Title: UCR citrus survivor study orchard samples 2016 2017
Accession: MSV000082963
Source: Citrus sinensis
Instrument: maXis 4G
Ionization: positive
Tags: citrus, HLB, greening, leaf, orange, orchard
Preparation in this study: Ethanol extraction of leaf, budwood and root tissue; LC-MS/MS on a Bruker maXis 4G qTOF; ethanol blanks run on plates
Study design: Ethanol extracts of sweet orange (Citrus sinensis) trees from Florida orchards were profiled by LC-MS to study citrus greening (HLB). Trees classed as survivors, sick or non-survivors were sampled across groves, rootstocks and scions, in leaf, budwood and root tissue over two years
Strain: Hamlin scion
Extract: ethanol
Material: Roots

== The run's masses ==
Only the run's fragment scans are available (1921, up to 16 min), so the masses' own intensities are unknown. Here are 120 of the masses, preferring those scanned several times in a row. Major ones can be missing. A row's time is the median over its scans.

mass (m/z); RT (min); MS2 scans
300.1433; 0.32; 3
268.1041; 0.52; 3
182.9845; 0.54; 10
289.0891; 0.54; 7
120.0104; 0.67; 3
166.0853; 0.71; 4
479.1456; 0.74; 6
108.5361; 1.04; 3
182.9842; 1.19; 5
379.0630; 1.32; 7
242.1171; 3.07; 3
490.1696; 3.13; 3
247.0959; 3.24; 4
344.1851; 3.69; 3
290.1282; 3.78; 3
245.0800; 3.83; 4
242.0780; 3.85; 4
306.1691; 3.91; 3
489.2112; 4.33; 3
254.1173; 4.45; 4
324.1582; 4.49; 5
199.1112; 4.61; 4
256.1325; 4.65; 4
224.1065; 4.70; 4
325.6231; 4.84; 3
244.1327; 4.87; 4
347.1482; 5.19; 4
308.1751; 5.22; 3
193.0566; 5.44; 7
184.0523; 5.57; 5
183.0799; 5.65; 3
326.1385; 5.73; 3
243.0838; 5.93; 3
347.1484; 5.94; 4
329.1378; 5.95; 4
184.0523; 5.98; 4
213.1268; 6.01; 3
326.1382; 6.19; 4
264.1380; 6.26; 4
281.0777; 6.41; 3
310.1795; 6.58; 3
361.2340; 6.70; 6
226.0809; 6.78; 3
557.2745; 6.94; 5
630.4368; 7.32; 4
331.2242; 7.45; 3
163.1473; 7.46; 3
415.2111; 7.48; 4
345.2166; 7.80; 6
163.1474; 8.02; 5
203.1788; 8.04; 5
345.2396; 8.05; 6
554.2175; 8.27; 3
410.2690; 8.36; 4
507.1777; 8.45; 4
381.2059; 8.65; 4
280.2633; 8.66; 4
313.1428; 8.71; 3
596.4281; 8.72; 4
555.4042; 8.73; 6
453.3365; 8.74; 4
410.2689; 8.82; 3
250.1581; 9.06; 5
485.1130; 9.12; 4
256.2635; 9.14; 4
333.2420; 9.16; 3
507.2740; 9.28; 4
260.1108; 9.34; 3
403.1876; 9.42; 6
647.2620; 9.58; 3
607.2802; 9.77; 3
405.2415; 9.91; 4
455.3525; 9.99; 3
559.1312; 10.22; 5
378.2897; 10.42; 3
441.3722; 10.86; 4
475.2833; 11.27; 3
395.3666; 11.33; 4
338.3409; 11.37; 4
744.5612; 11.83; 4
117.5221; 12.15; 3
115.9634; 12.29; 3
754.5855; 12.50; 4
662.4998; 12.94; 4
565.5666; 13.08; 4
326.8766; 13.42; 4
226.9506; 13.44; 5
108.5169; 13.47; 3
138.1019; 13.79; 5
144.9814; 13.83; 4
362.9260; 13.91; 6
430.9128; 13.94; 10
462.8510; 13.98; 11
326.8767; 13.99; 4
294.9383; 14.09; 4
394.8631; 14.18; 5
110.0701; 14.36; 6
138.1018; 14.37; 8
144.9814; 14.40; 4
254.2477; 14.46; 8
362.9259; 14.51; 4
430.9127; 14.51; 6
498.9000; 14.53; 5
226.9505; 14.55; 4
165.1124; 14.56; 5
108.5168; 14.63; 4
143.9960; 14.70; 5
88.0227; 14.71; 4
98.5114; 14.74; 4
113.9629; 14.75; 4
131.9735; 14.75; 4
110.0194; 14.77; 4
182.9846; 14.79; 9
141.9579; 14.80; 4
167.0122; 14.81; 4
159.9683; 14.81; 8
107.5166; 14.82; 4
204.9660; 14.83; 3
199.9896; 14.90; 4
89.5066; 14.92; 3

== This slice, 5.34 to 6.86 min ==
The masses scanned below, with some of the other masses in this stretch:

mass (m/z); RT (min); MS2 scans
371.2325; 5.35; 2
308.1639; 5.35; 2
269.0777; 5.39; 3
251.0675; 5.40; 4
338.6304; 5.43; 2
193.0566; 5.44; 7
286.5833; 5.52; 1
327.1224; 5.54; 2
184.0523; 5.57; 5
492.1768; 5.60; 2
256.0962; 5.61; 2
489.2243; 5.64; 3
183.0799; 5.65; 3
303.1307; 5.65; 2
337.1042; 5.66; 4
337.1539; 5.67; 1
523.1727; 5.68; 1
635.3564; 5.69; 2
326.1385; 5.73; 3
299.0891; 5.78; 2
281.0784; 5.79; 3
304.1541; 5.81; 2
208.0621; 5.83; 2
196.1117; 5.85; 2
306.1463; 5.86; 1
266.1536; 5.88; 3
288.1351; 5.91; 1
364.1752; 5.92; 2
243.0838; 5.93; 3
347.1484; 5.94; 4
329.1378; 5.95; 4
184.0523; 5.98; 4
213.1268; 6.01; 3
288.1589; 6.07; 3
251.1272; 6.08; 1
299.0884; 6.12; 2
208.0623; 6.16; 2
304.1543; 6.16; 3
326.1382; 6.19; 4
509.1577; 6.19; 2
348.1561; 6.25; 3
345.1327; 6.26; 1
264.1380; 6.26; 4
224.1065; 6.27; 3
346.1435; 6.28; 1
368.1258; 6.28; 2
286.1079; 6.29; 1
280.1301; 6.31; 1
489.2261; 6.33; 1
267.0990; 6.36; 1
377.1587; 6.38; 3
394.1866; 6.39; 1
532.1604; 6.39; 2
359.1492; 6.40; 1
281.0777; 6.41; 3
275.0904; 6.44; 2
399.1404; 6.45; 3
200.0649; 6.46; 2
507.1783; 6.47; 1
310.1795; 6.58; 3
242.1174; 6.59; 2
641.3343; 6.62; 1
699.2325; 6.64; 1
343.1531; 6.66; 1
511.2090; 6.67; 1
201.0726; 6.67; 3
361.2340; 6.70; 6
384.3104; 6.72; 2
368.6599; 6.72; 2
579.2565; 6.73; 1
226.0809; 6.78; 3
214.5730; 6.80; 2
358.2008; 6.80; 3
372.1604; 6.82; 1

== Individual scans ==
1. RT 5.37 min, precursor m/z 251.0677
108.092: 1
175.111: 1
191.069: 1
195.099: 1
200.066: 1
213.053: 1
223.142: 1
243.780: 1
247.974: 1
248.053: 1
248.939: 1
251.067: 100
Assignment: Best ion formula, uncertain: C14H12NaO3+. This scan alone may not settle the call.

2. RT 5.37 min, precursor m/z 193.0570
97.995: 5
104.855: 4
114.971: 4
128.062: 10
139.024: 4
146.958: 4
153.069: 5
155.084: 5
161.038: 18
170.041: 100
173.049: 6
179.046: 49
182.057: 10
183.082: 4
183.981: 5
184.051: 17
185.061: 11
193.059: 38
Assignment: Likely calcium adduct ion: CaC6H17O2S+. (p = 0.65)

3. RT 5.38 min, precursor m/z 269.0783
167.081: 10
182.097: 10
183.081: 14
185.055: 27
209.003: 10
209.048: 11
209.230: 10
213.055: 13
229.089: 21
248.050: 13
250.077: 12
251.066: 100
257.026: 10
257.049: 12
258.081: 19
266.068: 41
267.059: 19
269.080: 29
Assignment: Best ion formula, uncertain: C14H14NaO4+. This scan alone may not settle the call.

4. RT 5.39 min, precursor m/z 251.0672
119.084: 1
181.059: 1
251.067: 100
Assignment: Composition C14H12NaO3+; not identified further. This ion alone may not settle the call.

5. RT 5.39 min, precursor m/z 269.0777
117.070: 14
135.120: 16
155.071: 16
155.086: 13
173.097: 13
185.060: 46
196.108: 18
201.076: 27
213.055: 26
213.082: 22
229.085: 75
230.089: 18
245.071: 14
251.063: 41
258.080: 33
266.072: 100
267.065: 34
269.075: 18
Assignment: Best ion formula, uncertain: C14H14NaO4+. This scan alone may not settle the call. Much of the strong signal is not assigned to this ion.

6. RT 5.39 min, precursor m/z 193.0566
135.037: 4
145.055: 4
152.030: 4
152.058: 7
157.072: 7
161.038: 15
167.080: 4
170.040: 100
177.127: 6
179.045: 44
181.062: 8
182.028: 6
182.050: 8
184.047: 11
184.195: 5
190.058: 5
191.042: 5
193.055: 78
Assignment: Likely calcium adduct ion: CaC6H17O2S+. (p = 0.65)

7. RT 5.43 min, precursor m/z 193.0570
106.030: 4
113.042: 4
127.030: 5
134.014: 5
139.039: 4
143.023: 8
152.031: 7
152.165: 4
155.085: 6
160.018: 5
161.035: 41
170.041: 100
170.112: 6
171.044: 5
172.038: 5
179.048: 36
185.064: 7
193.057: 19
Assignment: Likely calcium adduct ion: CaC6H17O2S+. (p = 0.65)

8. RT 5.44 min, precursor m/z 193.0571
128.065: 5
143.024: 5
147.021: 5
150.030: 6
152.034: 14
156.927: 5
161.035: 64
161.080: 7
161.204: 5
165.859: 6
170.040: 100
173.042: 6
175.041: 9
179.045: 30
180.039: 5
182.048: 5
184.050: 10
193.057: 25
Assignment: Likely calcium adduct ion: CaC6H17O2S+. (p = 0.65)

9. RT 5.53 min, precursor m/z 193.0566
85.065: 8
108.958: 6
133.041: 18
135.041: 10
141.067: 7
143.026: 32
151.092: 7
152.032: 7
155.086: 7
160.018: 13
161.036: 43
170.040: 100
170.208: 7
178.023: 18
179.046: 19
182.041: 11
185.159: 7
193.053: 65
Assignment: Likely calcium adduct ion: CaC6H17O2S+. (p = 0.59)

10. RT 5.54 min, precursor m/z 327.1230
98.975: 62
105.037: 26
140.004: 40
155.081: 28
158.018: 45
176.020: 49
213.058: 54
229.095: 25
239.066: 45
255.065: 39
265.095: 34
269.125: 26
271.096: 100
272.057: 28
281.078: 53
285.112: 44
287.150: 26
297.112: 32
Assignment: Best ion formula, uncertain: C19H19O5+. This scan alone may not settle the call.

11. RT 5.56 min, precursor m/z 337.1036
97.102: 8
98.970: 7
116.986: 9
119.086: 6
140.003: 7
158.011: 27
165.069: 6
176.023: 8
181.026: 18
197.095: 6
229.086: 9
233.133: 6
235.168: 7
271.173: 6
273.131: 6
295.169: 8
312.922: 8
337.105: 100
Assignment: Best ion formula, uncertain: C18H18NaO5+. This ion alone may not settle the call.

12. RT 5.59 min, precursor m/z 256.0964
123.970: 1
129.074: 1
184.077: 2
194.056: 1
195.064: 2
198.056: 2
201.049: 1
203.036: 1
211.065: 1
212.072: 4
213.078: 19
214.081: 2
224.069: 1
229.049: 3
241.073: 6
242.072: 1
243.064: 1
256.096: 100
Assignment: Ion C15H14NO3+, likely [M+H]+ of C15H13NO3; structure open. (p = 0.94).
Peak formulas, by exact mass:
- m/z 184.077 C12H10NO+ loss of C3H4O2
- m/z 198.056 C12H8NO2+ loss of C3H6O
- m/z 212.072 C13H10NO2+ loss of C2H4O
- m/z 224.069 C14H10NO2+ loss of CH4O
- m/z 256.096 precursor

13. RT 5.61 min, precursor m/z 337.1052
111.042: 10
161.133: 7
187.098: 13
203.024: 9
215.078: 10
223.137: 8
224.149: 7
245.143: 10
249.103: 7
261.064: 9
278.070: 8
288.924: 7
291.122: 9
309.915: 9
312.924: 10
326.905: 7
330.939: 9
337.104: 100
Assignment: Best ion formula, uncertain: C18H18NaO5+. This ion alone may not settle the call.

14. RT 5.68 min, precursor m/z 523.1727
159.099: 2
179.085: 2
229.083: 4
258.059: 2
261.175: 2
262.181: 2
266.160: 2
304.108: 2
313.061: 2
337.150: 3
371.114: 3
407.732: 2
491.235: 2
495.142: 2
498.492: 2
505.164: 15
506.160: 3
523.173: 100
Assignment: Mass differences fit H2O to 505.164, C2H4 to 495.142. No formula scored well. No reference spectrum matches.

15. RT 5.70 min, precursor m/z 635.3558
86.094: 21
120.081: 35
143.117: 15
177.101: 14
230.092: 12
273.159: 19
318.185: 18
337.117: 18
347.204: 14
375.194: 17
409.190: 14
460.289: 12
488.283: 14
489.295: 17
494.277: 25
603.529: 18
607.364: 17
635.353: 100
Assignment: Best ion formula, uncertain: C34H47N6O6+. (p = 0.57).
Peak formulas, by exact mass:
- m/z 120.081 C8H10N+
- m/z 143.117 C7H15N2O+
- m/z 230.092 C12H12N3O2+
- m/z 273.159 C16H21N2O2+
- m/z 318.185 C22H24NO+
- m/z 347.204 C13H27N6O5+
- m/z 409.190 C22H25N4O4+
- m/z 460.289 C24H38N5O4+ loss of C10H9NO2
- m/z 607.364 C33H47N6O5+ loss of CO
- m/z 635.353 precursor

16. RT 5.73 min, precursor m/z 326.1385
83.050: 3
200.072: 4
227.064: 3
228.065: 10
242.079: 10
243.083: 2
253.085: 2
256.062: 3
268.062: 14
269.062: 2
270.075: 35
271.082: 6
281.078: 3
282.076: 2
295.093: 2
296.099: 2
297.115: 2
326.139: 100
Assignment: Ion C19H20NO4+, likely [M+H]+ of C19H19NO4; structure open. (p = 0.91).
Chance of each structure for C19H19NO4 [M+H]+:
- Glycocitrine-I, CC(C)=CCc1c(O)cc(O)c2c(=O)c3cccc(O)c3n(C)c12, p=6%
- Buxifoliadine C, COc1cc2[nH]c3c(O)cccc3c(=O)c2c(O)c1CC=C(C)C, p=5%
- other, p=89%
Peak formulas, by exact mass:
- m/z 83.050 C5H7O+
- m/z 200.072 C12H10NO2+ loss of C7H10O2
- m/z 228.065 C13H10NO3+ loss of C6H10O
- m/z 242.079 C14H12NO3+ loss of C5H8O
- m/z 253.085 C16H13O3+ loss of C3H7NO
- m/z 256.062 C14H10NO4+ loss of C5H10
- m/z 268.062 C15H10NO4+ loss of C4H10
- m/z 270.075 C15H12NO4+ loss of C4H8
- m/z 281.078 C17H13O4+ loss of C2H7N
- m/z 282.076 C16H12NO4+ loss of C3H8
- m/z 326.139 precursor

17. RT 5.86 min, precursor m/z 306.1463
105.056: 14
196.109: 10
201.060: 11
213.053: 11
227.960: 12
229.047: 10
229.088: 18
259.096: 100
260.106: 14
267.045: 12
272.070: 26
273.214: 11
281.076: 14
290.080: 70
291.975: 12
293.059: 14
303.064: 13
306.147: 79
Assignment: Composition C18H21NNaO2+; not identified further. This ion alone may not settle the call.

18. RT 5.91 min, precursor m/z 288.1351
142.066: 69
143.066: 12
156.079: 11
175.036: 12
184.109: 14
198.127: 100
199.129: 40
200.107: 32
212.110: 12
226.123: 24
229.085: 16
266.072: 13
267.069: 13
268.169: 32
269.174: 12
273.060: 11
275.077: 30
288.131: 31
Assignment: Best ion formula, uncertain: C18H19NNaO+. This ion alone may not settle the call. (p = 0.81).
Peak formulas, by exact mass:
- m/z 142.066 C10H8N+ loss of C8H11NaO
- m/z 184.109 C11H15NNa+ loss of C7H4O
- m/z 198.127 C14H16N+ loss of C4H3NaO
- m/z 200.107 C13H14NO+ loss of C5H5Na
- m/z 226.123 C15H16NO+ loss of C3H3Na

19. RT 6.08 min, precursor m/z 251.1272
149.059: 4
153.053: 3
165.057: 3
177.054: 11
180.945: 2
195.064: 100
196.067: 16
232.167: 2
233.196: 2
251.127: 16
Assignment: Mass differences fit C4H8 to 195.064. Tentative formulas, best first: C14H19O4+ 0.75. Top candidate: [M+H]+ of C14H18O4. If C14H19O4+: assigned ions: 195.064 C10H11O4+, 177.054 C10H9O3+. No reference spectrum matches.

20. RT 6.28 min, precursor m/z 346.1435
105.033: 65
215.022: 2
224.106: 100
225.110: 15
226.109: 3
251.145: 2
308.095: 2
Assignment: Ion C22H20NO3+, likely [M+H]+ of C22H19NO3; structure open. (p = 0.83).
Chance of each structure for C22H19NO3 [M+H]+:
- (2-benzamido-1-phenylethyl) benzoate, O=C(NCC(OC(=O)c1ccccc1)c1ccccc1)c1ccccc1, p=30%
- other, p=70%
Peak formulas, by exact mass:
- m/z 105.033 C7H5O+
- m/z 224.106 C15H14NO+ loss of C7H6O2

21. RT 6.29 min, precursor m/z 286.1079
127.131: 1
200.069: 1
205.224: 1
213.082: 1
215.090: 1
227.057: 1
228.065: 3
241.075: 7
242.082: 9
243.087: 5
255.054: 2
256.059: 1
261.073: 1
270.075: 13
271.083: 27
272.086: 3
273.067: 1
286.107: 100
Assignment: Ion C16H16NO4+, likely [M+H]+ of C16H15NO4; structure open. (p = 0.95).
Peak formulas, by exact mass:
- m/z 200.069 C12H10NO2+ loss of C4H6O2
- m/z 228.065 C13H10NO3+ loss of C3H6O
- m/z 242.082 C14H12NO3+ loss of C2H4O
- m/z 270.075 C15H12NO4+ loss of CH4
- m/z 286.107 precursor

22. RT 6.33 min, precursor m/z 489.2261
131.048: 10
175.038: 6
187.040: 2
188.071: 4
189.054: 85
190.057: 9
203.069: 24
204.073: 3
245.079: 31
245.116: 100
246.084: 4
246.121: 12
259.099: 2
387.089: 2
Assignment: Composition C30H33O6+; not identified further. (p = 0.96).
Peak formulas, by exact mass:
- m/z 131.048 C9H7O+
- m/z 175.038 C10H7O3+
- m/z 189.054 C11H9O3+
- m/z 203.069 C12H11O3+
- m/z 245.079 C14H13O4+
- m/z 245.116 C15H17O3+

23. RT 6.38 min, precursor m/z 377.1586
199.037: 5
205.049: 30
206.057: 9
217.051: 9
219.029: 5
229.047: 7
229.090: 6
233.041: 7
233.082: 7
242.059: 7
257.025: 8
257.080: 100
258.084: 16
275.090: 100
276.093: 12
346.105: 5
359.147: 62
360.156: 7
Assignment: Ion C20H25O7+, likely [M+H]+ of C20H24O7; structure open. (p = 0.96). Class: Coumarins and derivatives.
Peak formulas, by exact mass:
- m/z 199.037 C12H7O3+ loss of C8H18O4
- m/z 205.049 C11H9O4+ loss of C9H16O3
- m/z 219.029 C11H7O5+ loss of C9H18O2
- m/z 233.082 C13H13O4+ loss of C7H12O3
- m/z 257.080 C15H13O4+ loss of C5H12O3
- m/z 275.090 C15H15O5+ loss of C5H10O2
- m/z 359.147 C20H23O6+ loss of H2O

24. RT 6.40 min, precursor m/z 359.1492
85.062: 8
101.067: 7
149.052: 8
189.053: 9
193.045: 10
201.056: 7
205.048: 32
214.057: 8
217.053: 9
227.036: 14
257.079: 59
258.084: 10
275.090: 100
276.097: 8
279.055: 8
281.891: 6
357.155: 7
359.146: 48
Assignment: Comes out with scan 23, and the two masses fit one molecule, C20H24O7, as [M+H]+ there and [M+H-H2O]+ here. So this ion is probably C20H23O6+.
Peak formulas, by exact mass:
- m/z 189.053 C11H9O3+ loss of C9H14O3
- m/z 201.056 C12H9O3+ loss of C8H14O3
- m/z 205.048 C11H9O4+ loss of C9H14O2
- m/z 257.079 C15H13O4+ loss of C5H10O2
- m/z 275.090 C15H15O5+ loss of C5H8O
- m/z 359.146 precursor

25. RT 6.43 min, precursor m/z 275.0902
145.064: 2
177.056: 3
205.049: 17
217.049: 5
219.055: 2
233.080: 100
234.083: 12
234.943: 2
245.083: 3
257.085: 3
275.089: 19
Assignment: Composition C15H15O5+; not identified further. Possibly formed in the source. (p = 1.00).
Peak formulas, by exact mass:
- m/z 205.049 C11H9O4+ loss of C4H6O
- m/z 217.049 C12H9O4+ loss of C3H6O
- m/z 233.080 C13H13O4+ loss of C2H2O
- m/z 275.089 precursor

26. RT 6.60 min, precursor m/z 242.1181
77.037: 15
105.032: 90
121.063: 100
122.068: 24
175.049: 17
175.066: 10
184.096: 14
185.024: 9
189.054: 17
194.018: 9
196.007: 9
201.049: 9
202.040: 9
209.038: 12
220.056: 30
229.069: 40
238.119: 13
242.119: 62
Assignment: Composition C15H16NO2+; not identified further. (p = 0.92).
Peak formulas, by exact mass:
- m/z 77.037 C6H5+ loss of C9H11NO2
- m/z 105.032 C7H5O+ loss of C8H11NO
- m/z 121.063 C8H9O+ loss of C7H7NO
- m/z 242.119 precursor

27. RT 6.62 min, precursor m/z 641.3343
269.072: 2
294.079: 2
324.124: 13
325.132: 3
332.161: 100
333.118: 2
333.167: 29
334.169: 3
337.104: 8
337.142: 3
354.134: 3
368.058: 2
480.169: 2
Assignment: Tentatively Hortiamide, CC(C)=CCOc1ccc(CCNC(=O)c2ccccc2)cc1 (C20H23NO2, [2M+Na]+). (p = 0.68). Class: Benzene and substituted derivatives. This ion alone may not settle the call.
Peak formulas, by exact mass:
- m/z 324.124 C19H18NO4+

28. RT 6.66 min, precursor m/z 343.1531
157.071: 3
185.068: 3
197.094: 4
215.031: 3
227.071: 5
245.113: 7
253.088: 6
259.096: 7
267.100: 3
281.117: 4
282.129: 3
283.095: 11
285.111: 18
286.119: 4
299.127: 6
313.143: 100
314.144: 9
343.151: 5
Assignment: Best ion formula, uncertain: C20H23O5+. (p = 0.84).
Peak formulas, by exact mass:
- m/z 227.071 C14H11O3+ loss of C6H12O2
- m/z 253.088 C16H13O3+ loss of C4H10O2
- m/z 259.096 C15H15O4+ loss of C5H8O
- m/z 281.117 C18H17O3+ loss of C2H6O2
- m/z 283.095 C17H15O4+ loss of C3H8O
- m/z 285.111 C17H17O4+ loss of C3H6O
- m/z 299.127 C18H19O4+ loss of C2H4O
- m/z 313.143 C19H21O4+ loss of CH2O
- m/z 343.151 precursor

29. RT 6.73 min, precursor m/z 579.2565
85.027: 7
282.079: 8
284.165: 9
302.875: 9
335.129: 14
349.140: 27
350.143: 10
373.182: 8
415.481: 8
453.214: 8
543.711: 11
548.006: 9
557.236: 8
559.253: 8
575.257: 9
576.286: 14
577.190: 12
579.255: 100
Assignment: Composition C31H40NaO9+; not identified further. This ion alone may not settle the call.

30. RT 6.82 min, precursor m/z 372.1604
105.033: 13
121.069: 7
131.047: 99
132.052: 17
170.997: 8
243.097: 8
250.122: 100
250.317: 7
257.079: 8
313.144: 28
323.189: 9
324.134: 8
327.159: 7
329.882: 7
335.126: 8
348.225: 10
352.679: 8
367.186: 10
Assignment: Best ion formula, uncertain: C24H22NO3+. (p = 0.59).
Peak formulas, by exact mass:
- m/z 105.033 C7H5O+
- m/z 250.122 C17H16NO+ loss of C7H6O2

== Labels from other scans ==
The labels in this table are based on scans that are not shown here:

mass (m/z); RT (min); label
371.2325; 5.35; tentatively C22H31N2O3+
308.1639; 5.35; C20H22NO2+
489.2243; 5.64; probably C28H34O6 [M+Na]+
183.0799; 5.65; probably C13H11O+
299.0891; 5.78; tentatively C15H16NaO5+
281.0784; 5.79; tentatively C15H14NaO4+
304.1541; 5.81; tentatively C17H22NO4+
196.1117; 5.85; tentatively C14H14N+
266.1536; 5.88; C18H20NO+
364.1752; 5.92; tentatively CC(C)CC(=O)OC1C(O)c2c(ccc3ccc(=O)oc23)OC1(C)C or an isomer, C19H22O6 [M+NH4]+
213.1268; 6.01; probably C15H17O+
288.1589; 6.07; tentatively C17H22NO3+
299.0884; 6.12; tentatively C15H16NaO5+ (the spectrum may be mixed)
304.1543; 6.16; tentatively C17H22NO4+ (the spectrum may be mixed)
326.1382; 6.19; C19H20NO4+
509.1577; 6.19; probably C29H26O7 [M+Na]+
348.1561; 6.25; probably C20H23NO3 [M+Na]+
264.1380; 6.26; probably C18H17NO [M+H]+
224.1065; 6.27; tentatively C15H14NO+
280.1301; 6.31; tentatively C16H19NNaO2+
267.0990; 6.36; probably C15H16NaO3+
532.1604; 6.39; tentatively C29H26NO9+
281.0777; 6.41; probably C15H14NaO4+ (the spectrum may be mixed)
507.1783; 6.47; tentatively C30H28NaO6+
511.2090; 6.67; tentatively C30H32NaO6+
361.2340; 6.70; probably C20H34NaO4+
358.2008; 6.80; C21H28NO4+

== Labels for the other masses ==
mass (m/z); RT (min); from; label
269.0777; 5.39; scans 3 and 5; tentatively C14H14NaO4+
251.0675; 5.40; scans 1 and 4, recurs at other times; tentatively C14H12NaO3+ (perhaps background, or a peak's tail)
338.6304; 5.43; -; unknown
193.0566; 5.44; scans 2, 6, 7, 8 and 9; probably a calcium adduct ion
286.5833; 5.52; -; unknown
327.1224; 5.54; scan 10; tentatively C19H19O5+
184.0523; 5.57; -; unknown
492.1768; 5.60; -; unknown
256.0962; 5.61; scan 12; probably C15H13NO3 [M+H]+
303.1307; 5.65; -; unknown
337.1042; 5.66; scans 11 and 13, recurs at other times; tentatively C18H18NaO5+ (perhaps background, or a peak's tail)
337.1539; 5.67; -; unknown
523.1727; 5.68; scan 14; unknown
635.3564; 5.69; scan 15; tentatively C34H47N6O6+
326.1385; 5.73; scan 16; probably C19H19NO4 [M+H]+
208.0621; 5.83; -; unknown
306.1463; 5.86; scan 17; probably C18H21NNaO2+
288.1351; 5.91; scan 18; tentatively C18H19NNaO+
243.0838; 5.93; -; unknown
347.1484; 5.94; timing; probably [M+H]+ of the molecule that gives 364.1752 (C19H22O6)
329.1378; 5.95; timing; probably [M+H-H2O]+ of the molecule that gives 364.1752 (C19H22O6)
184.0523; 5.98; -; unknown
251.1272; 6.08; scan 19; unknown
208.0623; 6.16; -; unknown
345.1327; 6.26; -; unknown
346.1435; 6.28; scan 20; probably C22H19NO3 [M+H]+
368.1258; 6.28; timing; probably [M+Na]+ of the molecule that gives 346.1435 (C22H19NO3)
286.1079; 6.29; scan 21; probably C16H15NO4 [M+H]+
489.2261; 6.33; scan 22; C30H33O6+
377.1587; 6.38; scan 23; probably C20H24O7 [M+H]+
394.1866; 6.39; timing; probably [M+NH4]+ of the molecule that gives 377.1587 (C20H24O7)
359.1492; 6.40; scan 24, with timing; probably [M+H-H2O]+ of the molecule that gives 377.1587 (C20H24O7)
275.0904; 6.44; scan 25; C15H15O5+
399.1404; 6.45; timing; probably [M+Na]+ of the molecule that gives 377.1587 (C20H24O7)
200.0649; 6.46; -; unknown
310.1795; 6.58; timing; probably [M+H]+ of the molecule that gives 641.3343 (tentatively Hortiamide)
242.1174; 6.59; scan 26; C15H16NO2+
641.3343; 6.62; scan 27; tentatively Hortiamide, C20H23NO2 [2M+Na]+
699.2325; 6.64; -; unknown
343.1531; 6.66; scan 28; tentatively C20H23O5+
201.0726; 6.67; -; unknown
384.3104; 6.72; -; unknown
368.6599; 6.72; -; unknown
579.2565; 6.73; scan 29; probably C31H40NaO9+
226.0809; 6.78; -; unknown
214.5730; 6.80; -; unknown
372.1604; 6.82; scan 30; tentatively C24H22NO3+

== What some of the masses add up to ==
- At 5.92 min, 3 masses probably come from one molecule, tentatively CC(C)CC(=O)OC1C(O)c2c(ccc3ccc(=O)oc23)OC1(C)C or an isomer (C19H22O6): 364.1752 [M+NH4]+, 347.1484 [M+H]+ and 329.1378 [M+H-H2O]+.
- At 6.28 min, 2 masses probably come from one molecule, C22H19NO3: 346.1435 [M+H]+ and 368.1258 [M+Na]+.
- At 6.38 min, 4 masses probably come from one molecule, C20H24O7: 377.1587 [M+H]+, 399.1404 [M+Na]+, 394.1866 [M+NH4]+ and 359.1492 [M+H-H2O]+.
- At 6.62 min, 2 masses probably come from one molecule, tentatively Hortiamide (C20H23NO2): 641.3343 [2M+Na]+ and 310.1795 [M+H]+.